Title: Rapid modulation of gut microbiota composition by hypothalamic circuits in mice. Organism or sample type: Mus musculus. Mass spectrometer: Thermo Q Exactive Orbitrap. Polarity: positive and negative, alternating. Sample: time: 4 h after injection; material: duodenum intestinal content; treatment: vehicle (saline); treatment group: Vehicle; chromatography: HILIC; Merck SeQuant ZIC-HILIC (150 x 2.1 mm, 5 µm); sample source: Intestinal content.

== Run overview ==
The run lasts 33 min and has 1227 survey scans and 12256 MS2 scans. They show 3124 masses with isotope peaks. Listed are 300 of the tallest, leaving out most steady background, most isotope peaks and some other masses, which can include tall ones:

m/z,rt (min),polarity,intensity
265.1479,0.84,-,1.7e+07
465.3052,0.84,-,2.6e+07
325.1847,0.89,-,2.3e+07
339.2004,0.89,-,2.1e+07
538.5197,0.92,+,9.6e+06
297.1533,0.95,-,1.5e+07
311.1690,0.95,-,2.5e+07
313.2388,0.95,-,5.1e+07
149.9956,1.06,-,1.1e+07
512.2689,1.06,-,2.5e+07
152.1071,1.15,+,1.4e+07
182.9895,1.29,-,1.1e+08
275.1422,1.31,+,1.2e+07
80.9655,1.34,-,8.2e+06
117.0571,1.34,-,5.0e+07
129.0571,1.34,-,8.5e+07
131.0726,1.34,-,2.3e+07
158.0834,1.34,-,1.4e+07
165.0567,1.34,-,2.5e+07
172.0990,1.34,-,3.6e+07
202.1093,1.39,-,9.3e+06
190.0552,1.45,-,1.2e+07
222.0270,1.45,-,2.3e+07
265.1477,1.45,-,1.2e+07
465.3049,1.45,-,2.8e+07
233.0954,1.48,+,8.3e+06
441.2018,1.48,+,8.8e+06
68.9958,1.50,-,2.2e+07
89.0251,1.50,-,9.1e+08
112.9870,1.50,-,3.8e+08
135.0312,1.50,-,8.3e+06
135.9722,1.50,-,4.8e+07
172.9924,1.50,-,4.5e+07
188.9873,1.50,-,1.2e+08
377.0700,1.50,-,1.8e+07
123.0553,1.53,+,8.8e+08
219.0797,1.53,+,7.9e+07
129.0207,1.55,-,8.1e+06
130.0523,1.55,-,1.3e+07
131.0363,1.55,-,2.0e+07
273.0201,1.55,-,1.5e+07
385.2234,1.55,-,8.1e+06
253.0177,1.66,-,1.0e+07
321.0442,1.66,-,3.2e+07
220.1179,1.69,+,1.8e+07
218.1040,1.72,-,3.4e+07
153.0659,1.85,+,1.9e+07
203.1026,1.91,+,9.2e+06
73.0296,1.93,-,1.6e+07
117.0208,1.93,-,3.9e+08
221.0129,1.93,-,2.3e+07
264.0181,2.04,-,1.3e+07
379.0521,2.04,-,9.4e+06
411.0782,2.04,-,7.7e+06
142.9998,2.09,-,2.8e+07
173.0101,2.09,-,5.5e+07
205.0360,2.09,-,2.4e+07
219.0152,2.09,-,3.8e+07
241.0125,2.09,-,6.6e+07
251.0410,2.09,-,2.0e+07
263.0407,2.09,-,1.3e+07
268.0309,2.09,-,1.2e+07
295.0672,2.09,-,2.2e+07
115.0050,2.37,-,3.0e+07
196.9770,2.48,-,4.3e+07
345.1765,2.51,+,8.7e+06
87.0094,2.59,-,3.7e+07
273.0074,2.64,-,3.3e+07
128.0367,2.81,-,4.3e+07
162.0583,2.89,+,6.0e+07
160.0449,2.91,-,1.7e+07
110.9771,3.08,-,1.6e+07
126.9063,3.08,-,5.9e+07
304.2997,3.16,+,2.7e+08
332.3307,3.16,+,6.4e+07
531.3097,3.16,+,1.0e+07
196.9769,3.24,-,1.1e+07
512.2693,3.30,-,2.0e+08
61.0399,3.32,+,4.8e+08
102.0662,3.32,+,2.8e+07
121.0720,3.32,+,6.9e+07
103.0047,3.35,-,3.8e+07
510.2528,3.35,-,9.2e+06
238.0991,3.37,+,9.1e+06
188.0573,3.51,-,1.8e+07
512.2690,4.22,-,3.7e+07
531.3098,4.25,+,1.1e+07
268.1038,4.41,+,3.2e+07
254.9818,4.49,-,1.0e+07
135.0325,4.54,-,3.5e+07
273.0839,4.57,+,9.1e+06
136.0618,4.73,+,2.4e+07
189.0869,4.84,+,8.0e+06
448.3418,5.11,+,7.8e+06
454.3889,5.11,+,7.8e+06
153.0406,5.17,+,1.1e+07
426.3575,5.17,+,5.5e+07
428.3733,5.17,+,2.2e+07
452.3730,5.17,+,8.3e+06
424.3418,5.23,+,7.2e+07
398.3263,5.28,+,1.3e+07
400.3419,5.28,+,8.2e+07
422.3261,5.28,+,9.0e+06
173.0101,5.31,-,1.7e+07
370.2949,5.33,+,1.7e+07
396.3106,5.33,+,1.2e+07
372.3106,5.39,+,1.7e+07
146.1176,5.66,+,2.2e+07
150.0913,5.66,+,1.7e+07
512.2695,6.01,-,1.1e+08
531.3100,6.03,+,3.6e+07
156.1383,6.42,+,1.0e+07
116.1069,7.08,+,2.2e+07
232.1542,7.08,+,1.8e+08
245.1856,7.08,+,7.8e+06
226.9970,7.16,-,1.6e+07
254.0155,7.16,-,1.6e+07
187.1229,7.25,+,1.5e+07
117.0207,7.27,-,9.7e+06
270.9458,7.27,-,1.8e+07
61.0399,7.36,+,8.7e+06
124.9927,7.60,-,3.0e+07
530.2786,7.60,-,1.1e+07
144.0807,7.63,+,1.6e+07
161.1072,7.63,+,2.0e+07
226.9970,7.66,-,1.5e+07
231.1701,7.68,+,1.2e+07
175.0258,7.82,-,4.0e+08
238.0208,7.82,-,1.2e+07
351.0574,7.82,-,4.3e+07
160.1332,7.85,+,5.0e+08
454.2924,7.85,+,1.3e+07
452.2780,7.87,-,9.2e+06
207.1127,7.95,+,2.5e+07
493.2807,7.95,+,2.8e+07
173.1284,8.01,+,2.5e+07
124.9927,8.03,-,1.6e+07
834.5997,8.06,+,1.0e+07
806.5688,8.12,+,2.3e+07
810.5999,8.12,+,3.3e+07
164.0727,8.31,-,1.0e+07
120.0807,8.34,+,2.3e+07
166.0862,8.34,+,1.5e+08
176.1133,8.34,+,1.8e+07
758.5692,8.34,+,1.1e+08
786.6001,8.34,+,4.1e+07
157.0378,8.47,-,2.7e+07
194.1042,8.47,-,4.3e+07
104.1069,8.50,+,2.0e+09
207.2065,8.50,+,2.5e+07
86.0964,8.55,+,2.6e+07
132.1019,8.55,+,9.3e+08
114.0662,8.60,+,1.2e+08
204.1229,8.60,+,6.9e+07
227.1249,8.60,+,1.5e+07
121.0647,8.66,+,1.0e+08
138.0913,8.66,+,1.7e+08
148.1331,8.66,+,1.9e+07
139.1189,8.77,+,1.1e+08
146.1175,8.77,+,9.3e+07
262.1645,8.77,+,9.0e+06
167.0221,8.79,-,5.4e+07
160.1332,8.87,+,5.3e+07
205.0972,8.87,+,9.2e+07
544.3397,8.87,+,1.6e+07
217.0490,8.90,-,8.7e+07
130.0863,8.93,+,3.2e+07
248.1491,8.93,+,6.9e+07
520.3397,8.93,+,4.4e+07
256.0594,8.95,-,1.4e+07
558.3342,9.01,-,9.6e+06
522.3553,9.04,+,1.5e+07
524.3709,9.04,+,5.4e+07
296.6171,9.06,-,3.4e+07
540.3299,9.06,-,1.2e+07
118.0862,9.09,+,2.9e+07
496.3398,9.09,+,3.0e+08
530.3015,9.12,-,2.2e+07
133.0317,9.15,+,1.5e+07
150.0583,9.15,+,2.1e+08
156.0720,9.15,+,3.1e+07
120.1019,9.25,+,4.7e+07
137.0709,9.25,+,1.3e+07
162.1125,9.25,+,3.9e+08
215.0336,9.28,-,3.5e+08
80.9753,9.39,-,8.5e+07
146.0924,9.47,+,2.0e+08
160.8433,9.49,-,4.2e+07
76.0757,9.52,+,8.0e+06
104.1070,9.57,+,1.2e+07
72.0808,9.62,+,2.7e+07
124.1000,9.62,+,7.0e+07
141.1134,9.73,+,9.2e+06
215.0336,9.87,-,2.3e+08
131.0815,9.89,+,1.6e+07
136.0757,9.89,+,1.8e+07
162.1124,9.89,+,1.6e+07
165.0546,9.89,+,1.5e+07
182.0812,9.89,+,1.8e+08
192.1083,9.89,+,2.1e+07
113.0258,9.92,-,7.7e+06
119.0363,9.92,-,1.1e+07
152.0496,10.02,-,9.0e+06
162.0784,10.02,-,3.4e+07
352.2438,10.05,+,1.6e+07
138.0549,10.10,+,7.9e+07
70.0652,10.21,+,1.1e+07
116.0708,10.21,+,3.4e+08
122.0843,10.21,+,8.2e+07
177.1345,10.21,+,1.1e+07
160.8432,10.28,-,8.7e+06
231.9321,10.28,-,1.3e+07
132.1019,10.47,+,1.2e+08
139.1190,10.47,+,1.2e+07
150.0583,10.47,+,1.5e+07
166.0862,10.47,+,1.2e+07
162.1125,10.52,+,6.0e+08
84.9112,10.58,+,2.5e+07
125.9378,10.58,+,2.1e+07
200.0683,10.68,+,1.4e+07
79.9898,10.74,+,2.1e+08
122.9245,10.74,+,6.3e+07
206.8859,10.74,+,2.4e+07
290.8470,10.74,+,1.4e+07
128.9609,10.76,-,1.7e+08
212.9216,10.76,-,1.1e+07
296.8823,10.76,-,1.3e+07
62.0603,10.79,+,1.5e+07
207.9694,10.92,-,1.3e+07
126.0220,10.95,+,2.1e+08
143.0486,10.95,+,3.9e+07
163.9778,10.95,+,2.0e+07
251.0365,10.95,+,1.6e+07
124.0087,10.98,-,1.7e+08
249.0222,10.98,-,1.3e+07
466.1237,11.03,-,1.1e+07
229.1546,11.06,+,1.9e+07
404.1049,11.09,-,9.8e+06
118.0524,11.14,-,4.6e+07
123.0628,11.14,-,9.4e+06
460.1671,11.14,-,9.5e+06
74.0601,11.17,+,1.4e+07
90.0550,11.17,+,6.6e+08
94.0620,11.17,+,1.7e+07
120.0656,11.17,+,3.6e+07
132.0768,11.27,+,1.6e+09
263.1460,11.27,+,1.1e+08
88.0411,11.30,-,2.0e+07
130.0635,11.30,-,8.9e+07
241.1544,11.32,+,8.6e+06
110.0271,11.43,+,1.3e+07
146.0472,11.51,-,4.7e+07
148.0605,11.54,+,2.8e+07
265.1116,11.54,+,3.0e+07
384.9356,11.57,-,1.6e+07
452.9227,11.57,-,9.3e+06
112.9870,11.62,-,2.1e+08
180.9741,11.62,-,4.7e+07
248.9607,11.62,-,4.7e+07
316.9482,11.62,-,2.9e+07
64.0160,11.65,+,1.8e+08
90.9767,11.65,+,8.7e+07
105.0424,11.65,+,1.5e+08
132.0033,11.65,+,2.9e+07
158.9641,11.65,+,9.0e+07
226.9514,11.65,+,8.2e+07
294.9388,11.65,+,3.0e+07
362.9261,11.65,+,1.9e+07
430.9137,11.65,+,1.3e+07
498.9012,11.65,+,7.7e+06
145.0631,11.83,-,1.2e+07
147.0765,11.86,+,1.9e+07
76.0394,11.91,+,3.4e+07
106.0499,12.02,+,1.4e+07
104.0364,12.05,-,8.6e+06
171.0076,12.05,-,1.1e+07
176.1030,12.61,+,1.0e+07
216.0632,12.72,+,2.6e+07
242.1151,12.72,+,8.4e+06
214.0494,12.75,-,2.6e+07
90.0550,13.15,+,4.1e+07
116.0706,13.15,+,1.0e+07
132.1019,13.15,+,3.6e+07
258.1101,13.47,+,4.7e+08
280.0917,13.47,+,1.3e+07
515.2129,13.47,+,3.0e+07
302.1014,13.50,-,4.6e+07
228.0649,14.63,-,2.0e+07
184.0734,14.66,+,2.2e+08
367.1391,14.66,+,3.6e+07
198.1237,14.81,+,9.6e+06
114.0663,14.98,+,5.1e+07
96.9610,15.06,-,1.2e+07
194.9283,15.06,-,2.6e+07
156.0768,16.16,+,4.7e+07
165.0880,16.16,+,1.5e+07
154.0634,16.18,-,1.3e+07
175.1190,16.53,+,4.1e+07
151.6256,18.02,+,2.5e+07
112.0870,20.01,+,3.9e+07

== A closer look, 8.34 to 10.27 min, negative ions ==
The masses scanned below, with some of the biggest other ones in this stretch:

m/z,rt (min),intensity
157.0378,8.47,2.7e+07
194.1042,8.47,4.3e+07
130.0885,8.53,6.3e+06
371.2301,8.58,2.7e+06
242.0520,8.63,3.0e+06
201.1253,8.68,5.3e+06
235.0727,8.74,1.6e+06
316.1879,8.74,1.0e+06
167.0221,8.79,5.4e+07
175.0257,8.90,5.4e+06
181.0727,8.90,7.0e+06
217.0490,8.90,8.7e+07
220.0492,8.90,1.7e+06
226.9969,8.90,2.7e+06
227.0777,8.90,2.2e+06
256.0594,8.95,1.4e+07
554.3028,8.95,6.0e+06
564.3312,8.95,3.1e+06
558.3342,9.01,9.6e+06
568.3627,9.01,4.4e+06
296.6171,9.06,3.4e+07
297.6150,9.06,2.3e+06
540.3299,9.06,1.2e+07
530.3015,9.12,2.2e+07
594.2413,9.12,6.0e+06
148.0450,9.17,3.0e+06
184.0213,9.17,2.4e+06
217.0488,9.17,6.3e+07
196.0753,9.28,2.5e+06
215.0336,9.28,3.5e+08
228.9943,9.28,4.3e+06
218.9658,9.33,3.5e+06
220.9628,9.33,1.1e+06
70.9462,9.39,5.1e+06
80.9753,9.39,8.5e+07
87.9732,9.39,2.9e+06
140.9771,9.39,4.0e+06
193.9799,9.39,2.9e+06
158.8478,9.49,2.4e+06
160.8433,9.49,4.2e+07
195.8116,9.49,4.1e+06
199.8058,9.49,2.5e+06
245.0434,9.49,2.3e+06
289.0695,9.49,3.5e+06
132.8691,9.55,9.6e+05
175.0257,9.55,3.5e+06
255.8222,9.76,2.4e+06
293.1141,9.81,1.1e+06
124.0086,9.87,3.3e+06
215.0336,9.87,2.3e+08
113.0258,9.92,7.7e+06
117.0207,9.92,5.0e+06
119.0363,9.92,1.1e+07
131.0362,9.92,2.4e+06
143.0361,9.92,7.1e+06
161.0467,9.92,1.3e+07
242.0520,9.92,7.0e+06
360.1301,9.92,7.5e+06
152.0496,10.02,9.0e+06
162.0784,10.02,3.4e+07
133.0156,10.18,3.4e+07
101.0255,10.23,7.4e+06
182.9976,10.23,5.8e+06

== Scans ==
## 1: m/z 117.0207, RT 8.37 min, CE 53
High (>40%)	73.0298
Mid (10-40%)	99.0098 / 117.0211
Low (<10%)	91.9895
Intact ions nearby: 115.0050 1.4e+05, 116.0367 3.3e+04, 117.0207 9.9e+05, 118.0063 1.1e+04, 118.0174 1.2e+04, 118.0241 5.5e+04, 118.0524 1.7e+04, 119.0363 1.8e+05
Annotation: Best ion formula, uncertain: C5HN4-. This ion alone may not settle the call.

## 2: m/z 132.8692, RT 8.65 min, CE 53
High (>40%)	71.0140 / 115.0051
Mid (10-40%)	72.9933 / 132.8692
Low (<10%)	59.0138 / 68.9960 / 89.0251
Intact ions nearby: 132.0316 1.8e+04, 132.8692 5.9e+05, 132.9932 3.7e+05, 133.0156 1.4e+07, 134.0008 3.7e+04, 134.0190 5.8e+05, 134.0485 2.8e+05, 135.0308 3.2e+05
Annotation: No confident formula. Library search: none. The spectrum may be mixed.

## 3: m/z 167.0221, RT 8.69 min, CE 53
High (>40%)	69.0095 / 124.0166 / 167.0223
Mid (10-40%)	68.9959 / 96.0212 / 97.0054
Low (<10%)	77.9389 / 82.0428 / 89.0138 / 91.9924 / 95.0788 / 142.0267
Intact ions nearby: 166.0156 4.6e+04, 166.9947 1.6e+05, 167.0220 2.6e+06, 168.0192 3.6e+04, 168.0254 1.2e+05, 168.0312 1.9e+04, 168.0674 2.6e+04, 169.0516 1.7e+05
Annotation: Precursor loses HNCO to 124.0166. By mass alone: 69.0095 C2HN2O-. No confident formula. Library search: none.

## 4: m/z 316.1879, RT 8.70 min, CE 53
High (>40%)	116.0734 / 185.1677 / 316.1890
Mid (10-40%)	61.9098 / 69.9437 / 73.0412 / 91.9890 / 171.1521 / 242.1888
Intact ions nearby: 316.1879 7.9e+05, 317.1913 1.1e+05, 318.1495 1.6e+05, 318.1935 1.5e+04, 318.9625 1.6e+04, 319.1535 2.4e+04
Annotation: C14H26N3O5-; most likely C14H27N3O5 as [M-H]-. No structure assigned.

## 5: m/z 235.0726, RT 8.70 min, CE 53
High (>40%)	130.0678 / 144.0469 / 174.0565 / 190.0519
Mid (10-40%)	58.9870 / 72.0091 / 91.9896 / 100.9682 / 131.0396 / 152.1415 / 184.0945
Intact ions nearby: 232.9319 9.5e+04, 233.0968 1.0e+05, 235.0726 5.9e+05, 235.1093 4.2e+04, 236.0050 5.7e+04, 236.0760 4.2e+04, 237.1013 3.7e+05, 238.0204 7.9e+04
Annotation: Best ion formula, uncertain: C11H11N2O4-.

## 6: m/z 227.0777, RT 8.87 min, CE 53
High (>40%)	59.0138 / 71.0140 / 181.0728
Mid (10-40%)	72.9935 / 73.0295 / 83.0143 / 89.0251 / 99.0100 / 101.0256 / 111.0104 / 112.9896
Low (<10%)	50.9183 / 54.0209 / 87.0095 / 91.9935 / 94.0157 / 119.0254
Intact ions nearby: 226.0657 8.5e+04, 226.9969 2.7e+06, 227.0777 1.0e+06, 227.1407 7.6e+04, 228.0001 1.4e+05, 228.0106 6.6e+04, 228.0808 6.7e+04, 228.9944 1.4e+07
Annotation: Composition C7H15O8-; not identified further. Estimated probability 0.97.
Annotated peaks:
  181.0728: C6H13O6- (loss of CH2O2)
  89.0251: C3H5O3- (loss of C4H10O5)
  87.0095: C3H3O3-
  83.0143: C4H3O2-
  73.0295: C3H5O2- (loss of C4H10O6)
  72.9935: C2HO3-
  71.0140: C3H3O2-
  59.0138: C2H3O2- (loss of C5H12O6)

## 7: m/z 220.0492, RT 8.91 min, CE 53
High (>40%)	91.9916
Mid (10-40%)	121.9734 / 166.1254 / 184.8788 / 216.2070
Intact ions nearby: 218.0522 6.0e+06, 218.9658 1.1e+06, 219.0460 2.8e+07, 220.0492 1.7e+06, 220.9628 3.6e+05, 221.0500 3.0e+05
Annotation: Best ion formula, uncertain: C6H11N3O4P-. Estimated probability 0.77.

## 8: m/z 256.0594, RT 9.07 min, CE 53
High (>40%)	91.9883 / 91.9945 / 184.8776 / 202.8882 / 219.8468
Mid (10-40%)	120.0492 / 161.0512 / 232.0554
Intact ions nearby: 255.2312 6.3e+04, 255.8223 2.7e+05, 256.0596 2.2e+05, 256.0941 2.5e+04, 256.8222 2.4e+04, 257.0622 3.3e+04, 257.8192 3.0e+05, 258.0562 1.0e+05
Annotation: Reads as inorganic or metal-containing ion. This scan alone may not settle the call. Estimated probability 0.78. The spectrum may be mixed.

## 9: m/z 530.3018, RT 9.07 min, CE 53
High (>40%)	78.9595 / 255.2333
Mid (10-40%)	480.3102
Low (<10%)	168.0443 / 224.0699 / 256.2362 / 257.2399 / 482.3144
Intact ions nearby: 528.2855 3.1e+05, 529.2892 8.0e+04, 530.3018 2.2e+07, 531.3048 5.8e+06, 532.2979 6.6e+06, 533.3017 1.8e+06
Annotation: Likely the lipid LPC 16:0 (C24H50NO7P, [M+Cl]-). Estimated probability 0.81.
Annotated peaks:
  255.2333: C16H31O2-

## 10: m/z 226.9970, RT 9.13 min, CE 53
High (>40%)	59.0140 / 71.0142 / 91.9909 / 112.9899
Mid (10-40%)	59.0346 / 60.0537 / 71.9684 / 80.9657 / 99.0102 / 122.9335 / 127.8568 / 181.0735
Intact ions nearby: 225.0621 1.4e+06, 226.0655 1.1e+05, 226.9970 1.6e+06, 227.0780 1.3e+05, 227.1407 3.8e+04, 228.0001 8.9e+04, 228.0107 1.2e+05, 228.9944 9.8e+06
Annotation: Likely magnesium adduct ion: MgC8H8O4Cl-. Estimated probability 0.55.

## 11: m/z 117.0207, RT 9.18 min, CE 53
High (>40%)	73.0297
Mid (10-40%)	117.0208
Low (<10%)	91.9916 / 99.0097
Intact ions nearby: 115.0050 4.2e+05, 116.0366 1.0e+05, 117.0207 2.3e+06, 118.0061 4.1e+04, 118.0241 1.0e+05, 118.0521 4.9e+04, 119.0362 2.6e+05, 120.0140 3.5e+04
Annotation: Composition C5HN4-; not identified further. This ion alone may not settle the call.

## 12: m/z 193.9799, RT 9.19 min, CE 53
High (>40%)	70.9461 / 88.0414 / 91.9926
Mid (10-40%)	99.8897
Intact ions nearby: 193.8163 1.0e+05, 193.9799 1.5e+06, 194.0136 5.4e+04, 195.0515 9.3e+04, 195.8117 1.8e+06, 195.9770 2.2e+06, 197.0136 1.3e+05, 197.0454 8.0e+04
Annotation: Reads as inorganic or metal-containing ion. This scan alone may not settle the call. Estimated probability 0.78.

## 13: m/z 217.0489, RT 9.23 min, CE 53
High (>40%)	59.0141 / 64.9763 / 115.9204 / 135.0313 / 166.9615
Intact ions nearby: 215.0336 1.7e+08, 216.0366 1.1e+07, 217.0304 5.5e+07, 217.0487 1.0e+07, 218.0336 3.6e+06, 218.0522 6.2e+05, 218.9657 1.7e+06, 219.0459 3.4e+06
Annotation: Best ion formula, uncertain: C6H14ClO6-. This scan alone may not settle the call. The spectrum may be mixed.

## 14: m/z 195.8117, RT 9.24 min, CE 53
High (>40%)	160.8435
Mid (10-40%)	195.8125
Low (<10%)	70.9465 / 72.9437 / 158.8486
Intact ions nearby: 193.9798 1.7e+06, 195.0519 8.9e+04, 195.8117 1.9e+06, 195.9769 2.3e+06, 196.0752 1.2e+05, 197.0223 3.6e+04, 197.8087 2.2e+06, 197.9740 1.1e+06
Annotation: Reads as inorganic or metal-containing ion. Estimated probability 0.80. The spectrum may be mixed.

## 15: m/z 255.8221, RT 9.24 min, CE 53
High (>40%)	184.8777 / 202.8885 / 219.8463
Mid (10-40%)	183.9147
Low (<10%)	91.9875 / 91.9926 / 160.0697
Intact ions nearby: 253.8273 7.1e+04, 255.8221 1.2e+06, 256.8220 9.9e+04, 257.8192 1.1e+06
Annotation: Reads as inorganic or metal-containing ion. Estimated probability 0.80.

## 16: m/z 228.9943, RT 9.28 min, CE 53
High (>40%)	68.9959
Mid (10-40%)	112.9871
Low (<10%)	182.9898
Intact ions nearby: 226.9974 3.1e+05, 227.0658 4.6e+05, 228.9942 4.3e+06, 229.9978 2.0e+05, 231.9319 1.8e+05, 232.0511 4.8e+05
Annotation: Best ion formula, uncertain: C4H3F6O4-. Estimated probability 0.84.
Annotated peaks:
  182.9898: C3HF6O2- (loss of CH2O2)
  68.9959: CF3- (loss of C3H3F3O4)

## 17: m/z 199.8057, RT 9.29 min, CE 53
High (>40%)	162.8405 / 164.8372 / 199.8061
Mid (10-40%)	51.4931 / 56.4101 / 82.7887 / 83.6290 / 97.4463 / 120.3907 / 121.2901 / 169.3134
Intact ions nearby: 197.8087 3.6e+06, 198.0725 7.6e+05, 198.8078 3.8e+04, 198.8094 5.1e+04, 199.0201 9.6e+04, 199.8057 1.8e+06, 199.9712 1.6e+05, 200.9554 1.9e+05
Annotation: Reads as inorganic or metal-containing ion. This scan alone may not settle the call. Estimated probability 0.66.

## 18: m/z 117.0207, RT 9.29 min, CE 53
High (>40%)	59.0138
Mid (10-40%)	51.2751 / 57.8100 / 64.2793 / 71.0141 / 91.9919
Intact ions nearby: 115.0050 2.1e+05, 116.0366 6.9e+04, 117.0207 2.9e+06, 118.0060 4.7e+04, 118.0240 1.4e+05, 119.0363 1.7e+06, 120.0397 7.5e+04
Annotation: Composition C5HN4-; not identified further. This ion alone may not settle the call. Much of the strong signal is not assigned to this ion.

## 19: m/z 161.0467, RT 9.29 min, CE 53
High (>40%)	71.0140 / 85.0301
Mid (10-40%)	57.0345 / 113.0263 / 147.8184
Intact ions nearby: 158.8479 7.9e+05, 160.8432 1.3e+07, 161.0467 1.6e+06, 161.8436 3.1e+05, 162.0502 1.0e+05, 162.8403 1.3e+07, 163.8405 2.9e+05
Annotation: By mass alone: 85.0301 C4H5O2-, 71.0140 C3H3O2-, 57.0345 C3H5O-. No confident formula. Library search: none. The spectrum may be mixed.

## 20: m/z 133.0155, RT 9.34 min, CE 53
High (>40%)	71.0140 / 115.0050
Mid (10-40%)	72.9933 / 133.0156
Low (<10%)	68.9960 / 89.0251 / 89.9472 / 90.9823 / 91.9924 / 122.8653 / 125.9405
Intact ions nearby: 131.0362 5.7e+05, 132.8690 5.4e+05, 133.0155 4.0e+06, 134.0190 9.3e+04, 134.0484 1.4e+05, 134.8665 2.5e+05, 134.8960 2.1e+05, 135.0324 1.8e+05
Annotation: Precursor loses H2O to 115.0050. By mass alone: 72.9933 C2HO3-, 71.0140 C3H3O2-. No confident formula. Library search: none.

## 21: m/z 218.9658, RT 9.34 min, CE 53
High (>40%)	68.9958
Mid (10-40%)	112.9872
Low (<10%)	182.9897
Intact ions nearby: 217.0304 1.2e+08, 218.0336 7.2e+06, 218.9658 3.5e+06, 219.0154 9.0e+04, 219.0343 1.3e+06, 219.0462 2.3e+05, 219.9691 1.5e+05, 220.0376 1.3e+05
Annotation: C3H2ClF6O2-; most likely C3H2F6O2 as [M+Cl]-. No structure assigned. Estimated probability 0.84.
Annotated peaks:
  182.9897: C3HF6O2- (loss of HCl)
  68.9958: CF3- (loss of C2H2ClF3O2)
Candidates for C3H2F6O2 [M+Cl]-, with the chance of each:
  0.57 1,1,1,3,3,3-hexafluoropropane-2,2-diol, OC(O)(C(F)(F)F)C(F)(F)F
  0.43 something else

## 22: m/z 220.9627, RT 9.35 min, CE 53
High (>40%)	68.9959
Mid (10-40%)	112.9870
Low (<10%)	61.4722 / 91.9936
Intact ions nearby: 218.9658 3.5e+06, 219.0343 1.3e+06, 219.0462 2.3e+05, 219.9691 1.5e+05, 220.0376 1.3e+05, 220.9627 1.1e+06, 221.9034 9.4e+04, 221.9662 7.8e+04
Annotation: Tentatively 1,1,1,3,3,3-hexafluoropropane-2,2-diol, OC(O)(C(F)(F)F)C(F)(F)F (C3H2F6O2, [M+Cl]-). The selected precursor is its M+2 isotope peak. Estimated probability 0.66.

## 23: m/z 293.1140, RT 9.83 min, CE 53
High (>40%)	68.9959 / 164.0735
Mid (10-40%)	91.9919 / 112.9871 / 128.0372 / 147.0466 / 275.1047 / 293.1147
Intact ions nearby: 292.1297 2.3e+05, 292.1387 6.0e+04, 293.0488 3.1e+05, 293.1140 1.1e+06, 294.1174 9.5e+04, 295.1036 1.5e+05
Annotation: Best ion formula, uncertain: C14H17N2O5-. Much of the strong signal is not assigned to this ion.

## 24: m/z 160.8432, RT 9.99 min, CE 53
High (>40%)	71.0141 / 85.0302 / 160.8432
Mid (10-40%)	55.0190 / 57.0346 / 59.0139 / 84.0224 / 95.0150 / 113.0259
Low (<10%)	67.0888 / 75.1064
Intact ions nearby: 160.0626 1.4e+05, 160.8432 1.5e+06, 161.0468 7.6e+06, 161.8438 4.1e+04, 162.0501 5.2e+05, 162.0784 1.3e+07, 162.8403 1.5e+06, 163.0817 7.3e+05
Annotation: No confident formula. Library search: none. The spectrum may be mixed.

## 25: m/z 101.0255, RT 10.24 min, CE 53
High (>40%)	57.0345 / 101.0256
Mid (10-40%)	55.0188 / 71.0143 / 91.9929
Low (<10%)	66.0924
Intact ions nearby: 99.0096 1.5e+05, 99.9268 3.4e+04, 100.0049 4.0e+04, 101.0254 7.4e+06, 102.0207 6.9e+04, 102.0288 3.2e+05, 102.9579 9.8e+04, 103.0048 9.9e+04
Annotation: Precursor loses CH2O to 71.0143. By mass alone: 71.0143 C3H3O2-, 57.0345 C3H5O-, 55.0188 C3H3O-. No confident formula. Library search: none.

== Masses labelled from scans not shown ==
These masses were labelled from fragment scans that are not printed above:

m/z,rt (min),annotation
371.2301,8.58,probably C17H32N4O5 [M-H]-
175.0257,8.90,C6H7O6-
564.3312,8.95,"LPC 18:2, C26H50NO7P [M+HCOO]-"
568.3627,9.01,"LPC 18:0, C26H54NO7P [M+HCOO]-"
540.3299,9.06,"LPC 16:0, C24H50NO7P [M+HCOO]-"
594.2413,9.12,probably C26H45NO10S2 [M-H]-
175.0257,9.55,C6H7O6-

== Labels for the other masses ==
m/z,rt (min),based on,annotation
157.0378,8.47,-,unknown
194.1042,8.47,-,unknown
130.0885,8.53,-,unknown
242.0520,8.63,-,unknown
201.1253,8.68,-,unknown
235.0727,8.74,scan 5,tentatively C11H11N2O4-
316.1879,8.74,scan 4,probably C14H27N3O5 [M-H]-
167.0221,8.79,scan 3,unknown
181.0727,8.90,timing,probably [M-H]- of the molecule that gives 227.0777 (C6H14O6)
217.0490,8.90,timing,probably [M+Cl]- of the molecule that gives 227.0777 (C6H14O6)
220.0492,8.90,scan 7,tentatively C6H11N3O4P-
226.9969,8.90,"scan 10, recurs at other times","probably a magnesium adduct ion (perhaps background, or a peak's tail)"
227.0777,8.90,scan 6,"C7H15O8-, which with 181.0727 and 217.0490 fits [M+HCOO]- of C6H14O6"
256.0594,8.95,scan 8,probably an inorganic or metal-containing ion
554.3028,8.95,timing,probably [M+Cl]- of the molecule that gives 564.3312 (LPC 18:2)
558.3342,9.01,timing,probably [M+Cl]- of the molecule that gives 568.3627 (LPC 18:0)
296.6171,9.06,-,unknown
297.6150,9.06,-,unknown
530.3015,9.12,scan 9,"likely LPC 16:0, C24H50NO7P [M+Cl]-"
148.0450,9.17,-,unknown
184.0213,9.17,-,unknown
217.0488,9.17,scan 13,tentatively C6H14ClO6- (the spectrum may be mixed)
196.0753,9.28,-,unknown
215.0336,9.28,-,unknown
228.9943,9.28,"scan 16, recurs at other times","tentatively C4H3F6O4- (perhaps background, or a peak's tail)"
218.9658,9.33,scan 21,probably C3H2F6O2 [M+Cl]-
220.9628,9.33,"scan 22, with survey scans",probably an isotope peak of 218.9658
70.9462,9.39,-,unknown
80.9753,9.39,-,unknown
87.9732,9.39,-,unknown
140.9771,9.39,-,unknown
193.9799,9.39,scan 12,probably an inorganic or metal-containing ion
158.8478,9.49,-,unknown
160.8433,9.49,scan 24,unknown
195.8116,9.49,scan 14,probably an inorganic or metal-containing ion
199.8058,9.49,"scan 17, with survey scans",probably an isotope peak of 197.8087
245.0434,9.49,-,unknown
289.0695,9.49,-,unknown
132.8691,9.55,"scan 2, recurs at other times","unknown (perhaps background, or a peak's tail)"
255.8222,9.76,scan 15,probably an inorganic or metal-containing ion
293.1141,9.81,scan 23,tentatively C14H17N2O5- (the spectrum may be mixed)
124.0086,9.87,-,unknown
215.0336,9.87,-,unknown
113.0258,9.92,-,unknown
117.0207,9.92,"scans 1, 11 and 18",tentatively C5HN4-
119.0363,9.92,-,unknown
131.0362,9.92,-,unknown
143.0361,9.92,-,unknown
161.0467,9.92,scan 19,unknown
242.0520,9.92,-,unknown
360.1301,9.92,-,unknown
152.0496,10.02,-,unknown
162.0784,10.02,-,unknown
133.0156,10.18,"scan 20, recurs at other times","unknown (perhaps background, or a peak's tail)"
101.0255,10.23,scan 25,unknown
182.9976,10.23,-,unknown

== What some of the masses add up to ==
- At 8.90 min, 3 masses probably come from one molecule, C6H14O6: 227.0777 [M+HCOO]-, 181.0727 [M-H]- and 217.0490 [M+Cl]-.
- At 8.95 min, 2 masses probably come from one molecule, LPC 18:2 (C26H50NO7P): 564.3312 [M+HCOO]- and 554.3028 [M+Cl]-.
- At 9.01 min, 2 masses probably come from one molecule, LPC 18:0 (C26H54NO7P): 568.3627 [M+HCOO]- and 558.3342 [M+Cl]-.